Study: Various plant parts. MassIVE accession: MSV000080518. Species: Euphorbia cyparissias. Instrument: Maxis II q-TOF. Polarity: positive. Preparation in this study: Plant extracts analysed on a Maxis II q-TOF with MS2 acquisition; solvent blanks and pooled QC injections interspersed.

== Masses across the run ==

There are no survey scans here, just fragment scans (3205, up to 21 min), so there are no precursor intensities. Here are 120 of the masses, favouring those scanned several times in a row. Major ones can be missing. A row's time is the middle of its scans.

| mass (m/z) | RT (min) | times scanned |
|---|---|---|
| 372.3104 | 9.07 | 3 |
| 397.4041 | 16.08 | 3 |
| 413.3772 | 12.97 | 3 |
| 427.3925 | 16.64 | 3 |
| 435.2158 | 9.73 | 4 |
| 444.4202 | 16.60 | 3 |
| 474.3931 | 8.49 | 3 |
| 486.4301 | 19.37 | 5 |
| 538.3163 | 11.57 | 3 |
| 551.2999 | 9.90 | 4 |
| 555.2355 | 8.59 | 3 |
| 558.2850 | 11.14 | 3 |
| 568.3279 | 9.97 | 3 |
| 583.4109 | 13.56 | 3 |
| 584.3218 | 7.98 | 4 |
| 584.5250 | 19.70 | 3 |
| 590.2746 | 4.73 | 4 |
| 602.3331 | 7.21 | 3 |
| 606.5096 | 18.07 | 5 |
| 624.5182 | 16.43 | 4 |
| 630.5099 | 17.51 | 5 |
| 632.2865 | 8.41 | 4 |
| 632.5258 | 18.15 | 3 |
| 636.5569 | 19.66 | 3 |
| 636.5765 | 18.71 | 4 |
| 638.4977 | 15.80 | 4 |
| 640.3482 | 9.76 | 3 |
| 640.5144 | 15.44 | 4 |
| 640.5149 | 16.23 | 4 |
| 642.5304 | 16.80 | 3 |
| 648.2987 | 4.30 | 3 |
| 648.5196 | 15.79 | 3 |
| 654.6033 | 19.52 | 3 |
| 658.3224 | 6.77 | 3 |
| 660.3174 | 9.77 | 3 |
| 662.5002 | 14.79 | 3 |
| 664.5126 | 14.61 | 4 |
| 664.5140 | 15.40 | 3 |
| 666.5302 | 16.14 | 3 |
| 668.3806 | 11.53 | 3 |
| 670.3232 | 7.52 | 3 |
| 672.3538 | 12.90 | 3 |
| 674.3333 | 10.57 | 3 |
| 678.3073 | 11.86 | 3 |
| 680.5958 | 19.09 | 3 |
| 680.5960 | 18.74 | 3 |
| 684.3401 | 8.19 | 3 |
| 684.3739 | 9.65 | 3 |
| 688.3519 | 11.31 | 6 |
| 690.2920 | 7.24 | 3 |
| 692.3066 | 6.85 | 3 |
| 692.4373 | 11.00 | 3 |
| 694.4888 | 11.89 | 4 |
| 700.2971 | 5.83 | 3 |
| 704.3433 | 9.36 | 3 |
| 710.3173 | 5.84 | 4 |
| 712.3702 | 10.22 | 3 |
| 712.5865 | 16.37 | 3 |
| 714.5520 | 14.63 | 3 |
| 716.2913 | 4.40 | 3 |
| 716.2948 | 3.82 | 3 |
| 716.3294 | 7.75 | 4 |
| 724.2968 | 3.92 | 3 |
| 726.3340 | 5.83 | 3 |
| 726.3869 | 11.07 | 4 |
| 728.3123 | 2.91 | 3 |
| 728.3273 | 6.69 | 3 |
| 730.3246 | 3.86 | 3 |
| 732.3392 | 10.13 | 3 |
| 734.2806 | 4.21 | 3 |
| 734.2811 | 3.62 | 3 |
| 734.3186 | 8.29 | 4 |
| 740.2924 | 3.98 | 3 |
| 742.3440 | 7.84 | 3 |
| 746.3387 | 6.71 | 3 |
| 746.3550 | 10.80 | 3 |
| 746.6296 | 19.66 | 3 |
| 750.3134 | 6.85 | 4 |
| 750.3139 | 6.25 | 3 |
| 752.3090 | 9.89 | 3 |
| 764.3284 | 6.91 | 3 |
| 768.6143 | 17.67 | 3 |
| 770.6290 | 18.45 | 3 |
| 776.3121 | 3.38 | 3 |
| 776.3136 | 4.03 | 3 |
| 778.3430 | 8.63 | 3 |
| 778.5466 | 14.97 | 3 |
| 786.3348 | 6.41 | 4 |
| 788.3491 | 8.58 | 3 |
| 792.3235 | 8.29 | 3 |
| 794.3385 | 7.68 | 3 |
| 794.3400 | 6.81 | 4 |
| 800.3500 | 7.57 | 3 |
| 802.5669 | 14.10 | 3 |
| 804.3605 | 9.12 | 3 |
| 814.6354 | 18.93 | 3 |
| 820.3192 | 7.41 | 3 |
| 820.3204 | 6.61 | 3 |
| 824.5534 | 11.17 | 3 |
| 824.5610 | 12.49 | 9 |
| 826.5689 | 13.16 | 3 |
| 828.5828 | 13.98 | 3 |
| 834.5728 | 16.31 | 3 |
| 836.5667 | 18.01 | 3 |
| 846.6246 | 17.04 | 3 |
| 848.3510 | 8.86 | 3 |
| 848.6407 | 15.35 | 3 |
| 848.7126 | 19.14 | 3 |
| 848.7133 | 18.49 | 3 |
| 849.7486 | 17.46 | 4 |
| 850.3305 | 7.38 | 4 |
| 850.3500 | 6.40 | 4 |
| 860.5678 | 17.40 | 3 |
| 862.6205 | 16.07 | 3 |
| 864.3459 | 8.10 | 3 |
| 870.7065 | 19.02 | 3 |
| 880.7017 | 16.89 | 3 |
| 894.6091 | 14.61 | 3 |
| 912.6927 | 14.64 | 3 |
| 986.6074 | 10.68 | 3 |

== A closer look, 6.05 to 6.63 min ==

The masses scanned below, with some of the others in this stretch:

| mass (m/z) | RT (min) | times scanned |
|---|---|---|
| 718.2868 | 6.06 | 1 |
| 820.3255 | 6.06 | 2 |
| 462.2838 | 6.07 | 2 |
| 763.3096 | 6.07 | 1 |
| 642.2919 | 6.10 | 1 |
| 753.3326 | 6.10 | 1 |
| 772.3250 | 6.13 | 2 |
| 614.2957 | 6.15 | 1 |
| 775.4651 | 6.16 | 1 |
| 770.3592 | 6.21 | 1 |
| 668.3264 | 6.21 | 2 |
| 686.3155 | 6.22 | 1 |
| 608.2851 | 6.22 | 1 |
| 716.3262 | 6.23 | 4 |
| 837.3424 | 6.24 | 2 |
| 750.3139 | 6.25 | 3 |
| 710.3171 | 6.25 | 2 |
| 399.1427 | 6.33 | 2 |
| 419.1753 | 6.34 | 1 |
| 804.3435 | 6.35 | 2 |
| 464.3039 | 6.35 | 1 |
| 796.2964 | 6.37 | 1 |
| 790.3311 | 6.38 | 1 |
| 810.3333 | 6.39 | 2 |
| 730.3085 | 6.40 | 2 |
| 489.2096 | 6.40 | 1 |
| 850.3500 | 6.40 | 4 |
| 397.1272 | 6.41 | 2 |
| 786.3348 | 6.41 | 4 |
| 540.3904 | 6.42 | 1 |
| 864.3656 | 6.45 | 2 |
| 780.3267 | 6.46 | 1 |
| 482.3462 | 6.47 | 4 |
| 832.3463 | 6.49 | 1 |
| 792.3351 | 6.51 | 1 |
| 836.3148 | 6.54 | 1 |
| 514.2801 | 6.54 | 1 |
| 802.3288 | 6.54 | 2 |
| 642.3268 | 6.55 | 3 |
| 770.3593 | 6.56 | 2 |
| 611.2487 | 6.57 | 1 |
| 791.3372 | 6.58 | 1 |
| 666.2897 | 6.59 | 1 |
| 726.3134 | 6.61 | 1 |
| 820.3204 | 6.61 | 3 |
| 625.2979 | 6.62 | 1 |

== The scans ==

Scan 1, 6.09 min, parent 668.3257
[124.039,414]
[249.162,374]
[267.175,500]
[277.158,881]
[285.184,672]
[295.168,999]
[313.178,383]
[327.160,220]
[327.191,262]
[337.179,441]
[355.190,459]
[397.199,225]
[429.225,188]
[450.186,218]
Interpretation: Composition C33H50NO13+; not identified further. Confidence 0.99.
Annotated peaks:
m/z 249.162 C19H21+
m/z 267.175 C19H23O+
m/z 277.158 C20H21O+
m/z 285.184 C19H25O2+
m/z 295.168 C20H23O2+
m/z 313.178 C20H25O3+
m/z 327.160 C20H23O4+
m/z 337.179 C22H25O3+
m/z 355.190 C22H27O4+
m/z 397.199 C24H29O5+
m/z 429.225 C25H33O6+
m/z 450.186 C23H30O9+•

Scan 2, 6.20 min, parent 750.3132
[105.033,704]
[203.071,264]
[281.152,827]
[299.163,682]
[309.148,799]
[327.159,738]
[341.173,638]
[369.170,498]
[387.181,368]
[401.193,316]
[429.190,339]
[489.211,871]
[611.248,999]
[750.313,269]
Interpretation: Likely formula C40H44O13 ([M+NH4]+, ion C40H48NO13+). Confidence 0.98.
Annotated peaks:
m/z 105.033 C7H5O+
m/z 203.071 C12H11O3+
m/z 281.152 C19H21O2+
m/z 299.163 C19H23O3+
m/z 309.148 C20H21O3+
m/z 327.159 C20H23O4+
m/z 341.173 C21H25O4+
m/z 369.170 C22H25O5+
m/z 387.181 C22H27O6+
m/z 401.193 C23H29O6+
m/z 429.190 C24H29O7+
m/z 489.211 C26H33O9+
m/z 611.248 C33H39O11+ (C7H9NO2 lost)
m/z 750.313 C40H48NO13+ precursor

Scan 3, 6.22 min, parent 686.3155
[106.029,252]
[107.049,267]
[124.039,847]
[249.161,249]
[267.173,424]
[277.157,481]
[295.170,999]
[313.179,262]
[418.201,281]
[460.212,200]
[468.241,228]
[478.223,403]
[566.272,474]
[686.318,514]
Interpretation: Likely formula C36H47NO12 ([M+H]+, ion C36H48NO12+). Confidence 0.98.
Annotated peaks:
m/z 106.029 C6H4NO+
m/z 107.049 C7H7O+
m/z 124.039 C6H6NO2+
m/z 267.173 C19H23O+
m/z 277.157 C20H21O+
m/z 295.170 C20H23O2+
m/z 313.179 C20H25O3+
m/z 418.201 C26H28NO4+
m/z 460.212 C28H30NO5+
m/z 478.223 C28H32NO6+
m/z 686.318 C36H48NO12+ precursor

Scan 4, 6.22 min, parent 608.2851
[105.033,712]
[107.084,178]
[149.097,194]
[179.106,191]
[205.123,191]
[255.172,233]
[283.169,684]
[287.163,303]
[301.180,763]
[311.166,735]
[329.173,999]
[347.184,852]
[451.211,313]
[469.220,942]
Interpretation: Likely formula C34H38O9 ([M+NH4]+, ion C34H42NO9+). Confidence 0.97.
Annotated peaks:
m/z 105.033 C7H5O+
m/z 107.084 C8H11+
m/z 149.097 C10H13O+
m/z 179.106 C11H15O2+
m/z 205.123 C13H17O2+
m/z 283.169 C19H23O2+
m/z 287.163 C18H23O3+
m/z 301.180 C19H25O3+
m/z 311.166 C20H23O3+
m/z 329.173 C20H25O4+
m/z 347.184 C20H27O5+
m/z 451.211 C27H31O6+ (C7H11NO3 lost)
m/z 469.220 C27H33O7+ (C7H9NO2 lost)

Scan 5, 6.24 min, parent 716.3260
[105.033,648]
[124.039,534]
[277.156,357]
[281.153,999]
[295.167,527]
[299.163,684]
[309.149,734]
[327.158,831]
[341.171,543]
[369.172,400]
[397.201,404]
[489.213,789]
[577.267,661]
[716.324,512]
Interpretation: Best ion formula, uncertain: C37H50NO13+. A better scan would help confirm this. Confidence 0.81.
Annotated peaks:
m/z 105.033 C7H5O+
m/z 281.153 C19H21O2+
m/z 295.167 C20H23O2+
m/z 299.163 C19H23O3+
m/z 309.149 C20H21O3+
m/z 327.158 C20H23O4+
m/z 369.172 C22H25O5+
m/z 397.201 C24H29O5+
m/z 489.213 C26H33O9+
m/z 716.324 C37H50NO13+ precursor

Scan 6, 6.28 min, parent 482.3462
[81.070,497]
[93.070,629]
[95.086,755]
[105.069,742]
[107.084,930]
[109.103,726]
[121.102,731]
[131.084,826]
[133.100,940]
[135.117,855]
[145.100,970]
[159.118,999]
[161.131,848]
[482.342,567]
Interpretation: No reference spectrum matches. No confident formula. By mass alone: 159.118 C12H15+, 135.117 C10H15+, 121.102 C9H13+, 95.086 C7H11+, 93.070 C7H9+, 81.070 C6H9+.

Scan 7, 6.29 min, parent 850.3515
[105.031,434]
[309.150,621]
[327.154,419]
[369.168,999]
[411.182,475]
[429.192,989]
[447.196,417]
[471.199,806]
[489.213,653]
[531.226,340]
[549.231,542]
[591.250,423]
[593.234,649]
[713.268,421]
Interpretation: Composition C41H56NO18+; not identified further. Confidence 0.95.
Annotated peaks:
m/z 309.150 C20H21O3+
m/z 369.168 C22H25O5+
m/z 411.182 C24H27O6+
m/z 429.192 C24H29O7+
m/z 447.196 C31H27O3+
m/z 471.199 C26H31O8+
m/z 489.213 C26H33O9+
m/z 549.231 C28H37O11+
m/z 591.250 C23H43O17+
m/z 593.234 C33H37O10+
m/z 713.268 C33H45O17+ (C8H11NO lost)

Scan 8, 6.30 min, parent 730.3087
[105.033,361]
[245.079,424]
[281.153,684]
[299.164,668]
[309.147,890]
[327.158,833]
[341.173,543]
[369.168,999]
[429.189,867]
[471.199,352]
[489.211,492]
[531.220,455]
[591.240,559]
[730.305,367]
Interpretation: Composition C37H48NO14+; not identified further. Confidence 1.00.
Annotated peaks:
m/z 105.033 C7H5O+
m/z 245.079 C14H13O4+
m/z 281.153 C19H21O2+
m/z 299.164 C19H23O3+
m/z 309.147 C20H21O3+
m/z 327.158 C20H23O4+
m/z 341.173 C21H25O4+
m/z 369.168 C22H25O5+
m/z 429.189 C24H29O7+
m/z 471.199 C26H31O8+
m/z 489.211 C26H33O9+
m/z 531.220 C28H35O10+ (C9H13NO4 lost)
m/z 591.240 C30H39O12+ (C7H9NO2 lost)
m/z 730.305 C37H48NO14+ precursor

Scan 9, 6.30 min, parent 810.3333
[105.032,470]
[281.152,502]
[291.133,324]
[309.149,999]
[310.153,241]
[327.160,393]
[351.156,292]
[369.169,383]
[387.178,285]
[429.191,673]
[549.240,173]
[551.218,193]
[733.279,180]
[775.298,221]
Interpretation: Composition C42H52NO15+; not identified further. Confidence 0.98.
Annotated peaks:
m/z 105.032 C7H5O+
m/z 281.152 C19H21O2+
m/z 309.149 C20H21O3+
m/z 327.160 C20H23O4+
m/z 369.169 C22H25O5+
m/z 387.178 C22H27O6+
m/z 429.191 C24H29O7+
m/z 549.240 C24H39NO13+•
m/z 733.279 C39H43NO13+•
m/z 775.298 C42H47O14+ (H2O + NH3 lost)

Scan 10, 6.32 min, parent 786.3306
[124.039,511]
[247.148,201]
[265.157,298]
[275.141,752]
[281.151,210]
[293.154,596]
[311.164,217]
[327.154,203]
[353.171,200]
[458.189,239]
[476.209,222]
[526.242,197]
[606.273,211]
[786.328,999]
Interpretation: Best ion formula, uncertain: C40H52NO15+. Confidence 0.58.
Annotated peaks:
m/z 247.148 C19H19+
m/z 265.157 C19H21O+
m/z 275.141 C20H19O+
m/z 293.154 C20H21O2+
m/z 311.164 C20H23O3+
m/z 458.189 C17H32NO13+
m/z 526.242 C29H36NO8+
m/z 786.328 C40H52NO15+ precursor

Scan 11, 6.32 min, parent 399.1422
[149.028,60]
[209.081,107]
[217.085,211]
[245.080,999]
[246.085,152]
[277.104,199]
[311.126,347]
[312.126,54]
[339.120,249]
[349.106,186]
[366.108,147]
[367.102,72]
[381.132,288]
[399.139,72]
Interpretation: Likely formula C22H22O7 ([M+H]+, ion C22H23O7+). Confidence 0.84.
Annotated peaks:
m/z 209.081 C11H13O4+ (C11H10O3 lost)
m/z 217.085 C13H13O3+ (C9H10O4 lost)
m/z 245.080 C14H13O4+ (C8H10O3 lost)
m/z 311.126 C19H19O4+ (C3H4O3 lost)
m/z 339.120 C20H19O5+ (C2H4O2 lost)
m/z 349.106 C21H17O5+
m/z 366.108 C21H18O6+•
m/z 381.132 C22H21O6+ (H2O lost)
m/z 399.139 C22H23O7+ precursor

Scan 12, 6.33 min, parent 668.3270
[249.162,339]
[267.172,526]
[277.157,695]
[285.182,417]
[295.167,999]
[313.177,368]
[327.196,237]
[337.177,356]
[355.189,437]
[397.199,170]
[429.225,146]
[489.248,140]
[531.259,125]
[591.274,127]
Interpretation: Likely formula C33H46O13 ([M+NH4]+, ion C33H50NO13+). Confidence 0.92.
Annotated peaks:
m/z 267.172 C19H23O+
m/z 277.157 C20H21O+
m/z 295.167 C20H23O2+
m/z 327.196 C21H27O3+
m/z 337.177 C22H25O3+
m/z 355.189 C22H27O4+
m/z 397.199 C24H29O5+
m/z 429.225 C25H33O6+
m/z 489.248 C27H37O8+ (C6H13NO5 lost)
m/z 531.259 C29H39O9+ (C4H11NO4 lost)
Candidates for C33H46O13 [M+NH4]+, with the chance of each:
CCC(=O)OC1C(C)CC2(OC(C)=O)C1C(OC(C)=O)C13COC(C)(C2OC(C)=O)C1C(C(C)(C)OC(C)=O)C=CC3OC(C)=O (in silico), p=11%
not listed, p=89%

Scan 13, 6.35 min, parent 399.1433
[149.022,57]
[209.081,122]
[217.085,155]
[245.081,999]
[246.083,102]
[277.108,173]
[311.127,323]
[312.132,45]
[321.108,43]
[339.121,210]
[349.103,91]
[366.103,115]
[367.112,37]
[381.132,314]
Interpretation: Likely formula C22H22O7 ([M+H]+, ion C22H23O7+). Confidence 0.85.
Annotated peaks:
m/z 149.022 C8H5O3+
m/z 209.081 C11H13O4+ (C11H10O3 lost)
m/z 217.085 C13H13O3+ (C9H10O4 lost)
m/z 245.081 C14H13O4+ (C8H10O3 lost)
m/z 277.108 C15H17O5+ (C7H6O2 lost)
m/z 311.127 C19H19O4+ (C3H4O3 lost)
m/z 339.121 C20H19O5+ (C2H4O2 lost)
m/z 381.132 C22H21O6+ (H2O lost)

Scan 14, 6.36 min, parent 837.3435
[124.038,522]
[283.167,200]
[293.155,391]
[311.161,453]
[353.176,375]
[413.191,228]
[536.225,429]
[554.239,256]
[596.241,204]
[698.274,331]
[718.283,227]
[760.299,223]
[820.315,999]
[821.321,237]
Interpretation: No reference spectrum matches. No confident formula. Precursor loses NH3 to 820.315.

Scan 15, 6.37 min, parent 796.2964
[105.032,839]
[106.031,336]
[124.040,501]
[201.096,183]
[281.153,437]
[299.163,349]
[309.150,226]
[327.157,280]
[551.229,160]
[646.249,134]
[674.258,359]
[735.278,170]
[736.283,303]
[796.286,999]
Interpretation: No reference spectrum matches. No confident formula. By mass alone: 124.040 C6H6NO2+.

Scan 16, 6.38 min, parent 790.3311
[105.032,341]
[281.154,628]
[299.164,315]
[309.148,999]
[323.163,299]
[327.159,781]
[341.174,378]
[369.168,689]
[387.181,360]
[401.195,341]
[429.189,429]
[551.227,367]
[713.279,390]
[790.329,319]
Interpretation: Likely formula C39H48O16 ([M+NH4]+, ion C39H52NO16+). Confidence 0.98.
Annotated peaks:
m/z 105.032 C7H5O+
m/z 281.154 C19H21O2+
m/z 299.164 C19H23O3+
m/z 309.148 C20H21O3+
m/z 323.163 C21H23O3+
m/z 327.159 C20H23O4+
m/z 341.174 C21H25O4+
m/z 369.168 C22H25O5+
m/z 387.181 C22H27O6+
m/z 401.195 C23H29O6+
m/z 429.189 C24H29O7+
m/z 551.227 C31H35O9+
m/z 713.279 C37H45O14+ (C2H7NO2 lost)
m/z 790.329 C39H52NO16+ precursor

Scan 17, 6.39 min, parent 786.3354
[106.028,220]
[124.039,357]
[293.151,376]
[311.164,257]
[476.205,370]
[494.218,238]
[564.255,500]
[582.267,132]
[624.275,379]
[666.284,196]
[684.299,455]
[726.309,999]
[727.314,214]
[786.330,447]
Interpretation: Likely formula C40H51NO15 ([M+H]+, ion C40H52NO15+). Confidence 0.79.
Annotated peaks:
m/z 106.028 C6H4NO+
m/z 124.039 C6H6NO2+
m/z 311.164 C20H23O3+
m/z 476.205 C28H30NO6+
m/z 494.218 C28H32NO7+
m/z 666.284 C33H46O14+•
m/z 684.299 C36H46NO12+ (C4H6O3 lost)
m/z 726.309 C38H48NO13+ (C2H4O2 lost)
m/z 786.330 C40H52NO15+ precursor
Candidates for C40H51NO15 [M+H]+, with the chance of each:
Euphodendrophane F, (rel)-, CC(=O)OCC1=CC2C(OC(C)=O)C(C)(OC(C)=O)CC2(OC(C)=O)C(=O)C(C)C=CC(C)(C)C(OC(=O)c2cccnc2)C(OC(C)=O)C1OC(=O)C(C)C, p=12%
not listed, p=88%

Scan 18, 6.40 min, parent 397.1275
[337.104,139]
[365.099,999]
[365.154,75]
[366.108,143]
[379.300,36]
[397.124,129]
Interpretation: Likely formula C22H20O7 ([M+H]+, ion C22H21O7+). Confidence 0.90.
Annotated peaks:
m/z 365.099 C21H17O6+ (CH4O lost)
m/z 366.108 C21H18O6+•
m/z 397.124 C22H21O7+ precursor
Candidates for C22H20O7 [M+H]+, with the chance of each:
COC(=O)Cc1c(C)c2ccc(OCC(=O)c3cccc(OC)c3)cc2oc1=O, p=5%
COC(=O)Cc1c(C)c2ccc(OCC(=O)OCc3ccccc3)cc2oc1=O, p=5%
not listed, p=90%

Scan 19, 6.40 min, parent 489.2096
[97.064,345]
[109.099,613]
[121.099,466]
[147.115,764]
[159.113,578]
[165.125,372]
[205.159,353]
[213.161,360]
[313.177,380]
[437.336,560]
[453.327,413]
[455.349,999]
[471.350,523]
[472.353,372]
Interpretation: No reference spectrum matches. No confident formula. Precursor loses C6H8O6 to 313.177.

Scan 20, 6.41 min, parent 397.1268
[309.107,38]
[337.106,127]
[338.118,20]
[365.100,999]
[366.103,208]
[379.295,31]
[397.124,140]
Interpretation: Likely formula C22H20O7 ([M+H]+, ion C22H21O7+). Confidence 0.92.
Annotated peaks:
m/z 337.106 C20H17O5+ (C2H4O2 lost)
m/z 365.100 C21H17O6+ (CH4O lost)
m/z 397.124 C22H21O7+ precursor
Candidates for C22H20O7 [M+H]+, with the chance of each:
COC(=O)Cc1c(C)c2ccc(OCC(=O)c3cccc(OC)c3)cc2oc1=O, p=5%
COC(=O)Cc1c(C)c2ccc(OCC(=O)OCc3ccccc3)cc2oc1=O, p=5%
not listed, p=90%

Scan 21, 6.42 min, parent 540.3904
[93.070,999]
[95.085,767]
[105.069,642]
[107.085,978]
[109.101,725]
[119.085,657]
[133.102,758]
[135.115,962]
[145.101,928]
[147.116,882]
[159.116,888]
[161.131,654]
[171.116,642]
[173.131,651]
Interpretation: Composition C30H54NO7+; not identified further. Confidence 0.95.
Annotated peaks:
m/z 93.070 C7H9+
m/z 95.085 C7H11+
m/z 105.069 C8H9+
m/z 107.085 C8H11+
m/z 109.101 C8H13+
m/z 119.085 C9H11+
m/z 133.102 C10H13+
m/z 145.101 C11H13+
m/z 147.116 C11H15+
m/z 159.116 C12H15+
m/z 161.131 C12H17+
m/z 171.116 C13H15+

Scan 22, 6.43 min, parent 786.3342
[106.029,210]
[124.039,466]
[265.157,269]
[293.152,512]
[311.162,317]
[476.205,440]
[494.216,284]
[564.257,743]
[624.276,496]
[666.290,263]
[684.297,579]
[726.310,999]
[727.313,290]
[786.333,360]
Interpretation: Likely formula C40H51NO15 ([M+H]+, ion C40H52NO15+). Confidence 0.79.
Annotated peaks:
m/z 106.029 C6H4NO+
m/z 124.039 C6H6NO2+
m/z 265.157 C19H21O+
m/z 293.152 C20H21O2+
m/z 311.162 C20H23O3+
m/z 476.205 C28H30NO6+
m/z 494.216 C28H32NO7+
m/z 564.257 C32H38NO8+
m/z 666.290 C36H44NO11+ (C4H8O4 lost)
m/z 684.297 C36H46NO12+ (C4H6O3 lost)
m/z 726.310 C38H48NO13+ (C2H4O2 lost)
m/z 786.333 C40H52NO15+ precursor
Candidates for C40H51NO15 [M+H]+, with the chance of each:
Euphodendrophane F, (rel)-, CC(=O)OCC1=CC2C(OC(C)=O)C(C)(OC(C)=O)CC2(OC(C)=O)C(=O)C(C)C=CC(C)(C)C(OC(=O)c2cccnc2)C(OC(C)=O)C1OC(=O)C(C)C, p=12%
not listed, p=88%

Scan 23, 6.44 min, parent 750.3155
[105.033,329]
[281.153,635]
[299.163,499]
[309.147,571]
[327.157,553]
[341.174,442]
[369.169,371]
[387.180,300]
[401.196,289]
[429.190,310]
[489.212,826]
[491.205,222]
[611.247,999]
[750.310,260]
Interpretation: Likely formula C40H44O13 ([M+NH4]+, ion C40H48NO13+). Confidence 0.98.
Annotated peaks:
m/z 105.033 C7H5O+
m/z 281.153 C19H21O2+
m/z 299.163 C19H23O3+
m/z 309.147 C20H21O3+
m/z 327.157 C20H23O4+
m/z 341.174 C21H25O4+
m/z 369.169 C22H25O5+
m/z 387.180 C22H27O6+
m/z 401.196 C23H29O6+
m/z 429.190 C24H29O7+
m/z 489.212 C26H33O9+
m/z 491.205 C29H31O7+
m/z 611.247 C33H39O11+ (C7H9NO2 lost)
m/z 750.310 C40H48NO13+ precursor

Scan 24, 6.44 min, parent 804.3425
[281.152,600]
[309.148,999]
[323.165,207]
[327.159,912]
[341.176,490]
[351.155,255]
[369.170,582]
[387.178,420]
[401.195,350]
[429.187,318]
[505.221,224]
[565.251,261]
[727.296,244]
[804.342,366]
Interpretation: Likely formula C40H50O16 ([M+NH4]+, ion C40H54NO16+). Confidence 0.97.
Annotated peaks:
m/z 281.152 C19H21O2+
m/z 309.148 C20H21O3+
m/z 323.165 C21H23O3+
m/z 327.159 C20H23O4+
m/z 341.176 C21H25O4+
m/z 369.170 C22H25O5+
m/z 387.178 C22H27O6+
m/z 401.195 C23H29O6+
m/z 505.221 C30H33O7+
m/z 565.251 C25H41O14+
m/z 727.296 C38H47O14+ (C2H7NO2 lost)
m/z 804.342 C40H54NO16+ precursor

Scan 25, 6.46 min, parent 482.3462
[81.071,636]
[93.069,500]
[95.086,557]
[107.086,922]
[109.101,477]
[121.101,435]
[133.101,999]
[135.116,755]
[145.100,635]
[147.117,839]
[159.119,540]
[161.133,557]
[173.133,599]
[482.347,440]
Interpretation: Composition C27H48NO6+; not identified further. Confidence 0.99.
Annotated peaks:
m/z 95.086 C7H11+
m/z 107.086 C8H11+
m/z 109.101 C8H13+
m/z 121.101 C9H13+
m/z 133.101 C10H13+
m/z 135.116 C10H15+
m/z 145.100 C11H13+
m/z 147.117 C11H15+
m/z 161.133 C12H17+
m/z 173.133 C13H17+
m/z 482.347 C27H48NO6+ precursor

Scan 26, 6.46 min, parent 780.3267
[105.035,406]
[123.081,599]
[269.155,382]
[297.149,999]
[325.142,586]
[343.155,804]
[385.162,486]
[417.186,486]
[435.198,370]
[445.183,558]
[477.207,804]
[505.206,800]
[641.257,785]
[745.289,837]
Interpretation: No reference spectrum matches. No confident formula. Precursor loses H2O + NH3 to 745.289. By mass alone: 123.081 C8H11O+.

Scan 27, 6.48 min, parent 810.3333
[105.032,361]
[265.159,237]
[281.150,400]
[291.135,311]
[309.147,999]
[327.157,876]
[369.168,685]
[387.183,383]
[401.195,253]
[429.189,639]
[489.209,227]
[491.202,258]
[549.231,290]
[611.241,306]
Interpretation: Best ion formula, uncertain: C42H52NO15+. Confidence 0.64.
Annotated peaks:
m/z 265.159 C19H21O+
m/z 309.147 C20H21O3+
m/z 327.157 C20H23O4+
m/z 369.168 C22H25O5+
m/z 401.195 C23H29O6+
m/z 429.189 C24H29O7+
m/z 489.209 C26H33O9+
m/z 491.202 C21H33NO12+•
m/z 549.231 C28H37O11+
m/z 611.241 C32H37NO11+•

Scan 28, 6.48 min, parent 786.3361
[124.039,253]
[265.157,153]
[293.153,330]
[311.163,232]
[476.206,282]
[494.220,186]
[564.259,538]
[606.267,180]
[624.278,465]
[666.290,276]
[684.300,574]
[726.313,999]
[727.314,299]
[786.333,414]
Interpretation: Likely formula C40H51NO15 ([M+H]+, ion C40H52NO15+). Confidence 0.79.
Annotated peaks:
m/z 124.039 C6H6NO2+
m/z 265.157 C19H21O+
m/z 293.153 C20H21O2+
m/z 311.163 C20H23O3+
m/z 476.206 C28H30NO6+
m/z 564.259 C32H38NO8+
m/z 624.278 C34H42NO10+ (C6H10O5 lost)
m/z 666.290 C36H44NO11+ (C4H8O4 lost)
m/z 684.300 C36H46NO12+ (C4H6O3 lost)
m/z 726.313 C38H48NO13+ (C2H4O2 lost)
m/z 786.333 C40H52NO15+ precursor
Candidates for C40H51NO15 [M+H]+, with the chance of each:
Euphodendrophane F, (rel)-, CC(=O)OCC1=CC2C(OC(C)=O)C(C)(OC(C)=O)CC2(OC(C)=O)C(=O)C(C)C=CC(C)(C)C(OC(=O)c2cccnc2)C(OC(C)=O)C1OC(=O)C(C)C, p=12%
not listed, p=88%

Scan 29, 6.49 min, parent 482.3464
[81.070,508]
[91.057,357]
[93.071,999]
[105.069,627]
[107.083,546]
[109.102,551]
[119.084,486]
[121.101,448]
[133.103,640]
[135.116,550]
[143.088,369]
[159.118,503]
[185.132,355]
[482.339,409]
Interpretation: Composition C27H48NO6+; not identified further. A better scan would help confirm this. Confidence 0.97.
Annotated peaks:
m/z 81.070 C6H9+
m/z 105.069 C8H9+
m/z 109.102 C8H13+
m/z 121.101 C9H13+
m/z 135.116 C10H15+
m/z 159.118 C12H15+
m/z 185.132 C14H17+

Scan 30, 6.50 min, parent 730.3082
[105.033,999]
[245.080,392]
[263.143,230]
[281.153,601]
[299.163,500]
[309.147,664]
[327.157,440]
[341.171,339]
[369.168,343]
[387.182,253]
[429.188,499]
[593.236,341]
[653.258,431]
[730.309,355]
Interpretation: Composition C37H48NO14+; not identified further. Confidence 1.00.
Annotated peaks:
m/z 105.033 C7H5O+
m/z 245.080 C14H13O4+
m/z 263.143 C19H19O+
m/z 281.153 C19H21O2+
m/z 299.163 C19H23O3+
m/z 309.147 C20H21O3+
m/z 327.157 C20H23O4+
m/z 369.168 C22H25O5+
m/z 429.188 C24H29O7+
m/z 593.236 C33H37O10+ (C4H11NO4 lost)
m/z 653.258 C35H41O12+ (C2H7NO2 lost)
m/z 730.309 C37H48NO14+ precursor

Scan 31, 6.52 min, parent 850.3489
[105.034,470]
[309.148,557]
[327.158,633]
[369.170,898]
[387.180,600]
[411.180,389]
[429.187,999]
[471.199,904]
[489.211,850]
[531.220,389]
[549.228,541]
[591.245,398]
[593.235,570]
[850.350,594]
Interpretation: Composition C41H56NO18+; not identified further. Confidence 0.95.
Annotated peaks:
m/z 105.034 C7H5O+
m/z 309.148 C20H21O3+
m/z 327.158 C20H23O4+
m/z 369.170 C22H25O5+
m/z 387.180 C22H27O6+
m/z 411.180 C24H27O6+
m/z 429.187 C31H25O2+
m/z 471.199 C26H31O8+
m/z 489.211 C26H33O9+
m/z 531.220 C28H35O10+
m/z 593.235 C33H37O10+
m/z 850.350 C41H56NO18+ precursor

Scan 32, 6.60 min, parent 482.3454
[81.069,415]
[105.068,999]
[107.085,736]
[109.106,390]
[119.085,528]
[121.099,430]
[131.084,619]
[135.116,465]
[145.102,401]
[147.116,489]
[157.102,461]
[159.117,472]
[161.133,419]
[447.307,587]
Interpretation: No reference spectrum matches. No confident formula. Precursor loses H2O + NH3 to 447.307. By mass alone: 161.133 C12H17+, 159.117 C12H15+, 157.102 C12H13+, 145.102 C11H13+, 119.085 C9H11+.

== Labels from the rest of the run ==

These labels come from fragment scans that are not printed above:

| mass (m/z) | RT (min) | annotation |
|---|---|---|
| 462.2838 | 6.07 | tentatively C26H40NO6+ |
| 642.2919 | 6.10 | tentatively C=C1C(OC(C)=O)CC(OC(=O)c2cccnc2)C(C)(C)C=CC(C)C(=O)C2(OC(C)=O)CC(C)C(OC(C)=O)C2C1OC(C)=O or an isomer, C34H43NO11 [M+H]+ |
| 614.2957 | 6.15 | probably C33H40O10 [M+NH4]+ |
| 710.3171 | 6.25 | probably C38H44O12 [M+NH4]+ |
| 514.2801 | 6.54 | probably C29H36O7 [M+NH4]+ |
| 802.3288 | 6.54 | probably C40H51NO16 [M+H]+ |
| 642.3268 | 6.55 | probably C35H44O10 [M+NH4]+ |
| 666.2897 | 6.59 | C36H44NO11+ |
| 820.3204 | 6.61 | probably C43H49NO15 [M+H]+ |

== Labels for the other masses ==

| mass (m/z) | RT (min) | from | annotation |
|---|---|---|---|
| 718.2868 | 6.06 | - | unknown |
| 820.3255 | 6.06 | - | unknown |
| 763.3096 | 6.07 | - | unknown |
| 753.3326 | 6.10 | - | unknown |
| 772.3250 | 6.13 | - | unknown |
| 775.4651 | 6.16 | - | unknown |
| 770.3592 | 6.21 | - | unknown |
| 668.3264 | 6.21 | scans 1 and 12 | probably C33H46O13 [M+NH4]+ |
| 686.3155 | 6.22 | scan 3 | probably C36H47NO12 [M+H]+ |
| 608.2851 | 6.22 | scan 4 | probably C34H38O9 [M+NH4]+ |
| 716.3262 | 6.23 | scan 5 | tentatively C37H50NO13+ |
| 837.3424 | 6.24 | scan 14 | unknown |
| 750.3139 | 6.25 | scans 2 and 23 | probably C40H44O13 [M+NH4]+ |
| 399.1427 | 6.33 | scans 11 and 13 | probably C22H22O7 [M+H]+ |
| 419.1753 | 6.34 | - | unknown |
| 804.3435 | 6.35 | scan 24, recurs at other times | probably C40H50O16 [M+NH4]+ (perhaps background, or a peak's tail) |
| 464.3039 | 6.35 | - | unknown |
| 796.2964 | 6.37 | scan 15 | unknown |
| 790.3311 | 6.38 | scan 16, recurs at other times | probably C39H48O16 [M+NH4]+ (perhaps background, or a peak's tail) |
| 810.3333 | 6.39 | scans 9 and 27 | C42H52NO15+ |
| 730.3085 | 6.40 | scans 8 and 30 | C37H48NO14+ |
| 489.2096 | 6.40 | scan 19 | unknown |
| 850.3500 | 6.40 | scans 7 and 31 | C41H56NO18+ |
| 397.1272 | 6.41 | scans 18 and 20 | probably C22H20O7 [M+H]+ |
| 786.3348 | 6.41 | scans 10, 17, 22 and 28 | probably C40H51NO15 [M+H]+ |
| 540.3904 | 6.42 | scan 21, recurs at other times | C30H54NO7+ (perhaps background, or a peak's tail) |
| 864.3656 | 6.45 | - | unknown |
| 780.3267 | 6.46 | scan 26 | unknown |
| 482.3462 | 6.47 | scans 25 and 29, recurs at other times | C27H48NO6+ (perhaps background, or a peak's tail) |
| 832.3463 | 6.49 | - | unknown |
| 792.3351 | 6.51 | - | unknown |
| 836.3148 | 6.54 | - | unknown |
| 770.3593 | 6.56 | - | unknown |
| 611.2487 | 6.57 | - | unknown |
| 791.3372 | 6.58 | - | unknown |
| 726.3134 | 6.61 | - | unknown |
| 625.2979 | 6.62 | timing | probably [M+H]+ of the molecule that gives 642.3268 (C35H44O10) |

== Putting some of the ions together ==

- At 6.55 min, 2 masses probably come from one molecule, C35H44O10: 642.3268 [M+NH4]+ and 625.2979 [M+H]+.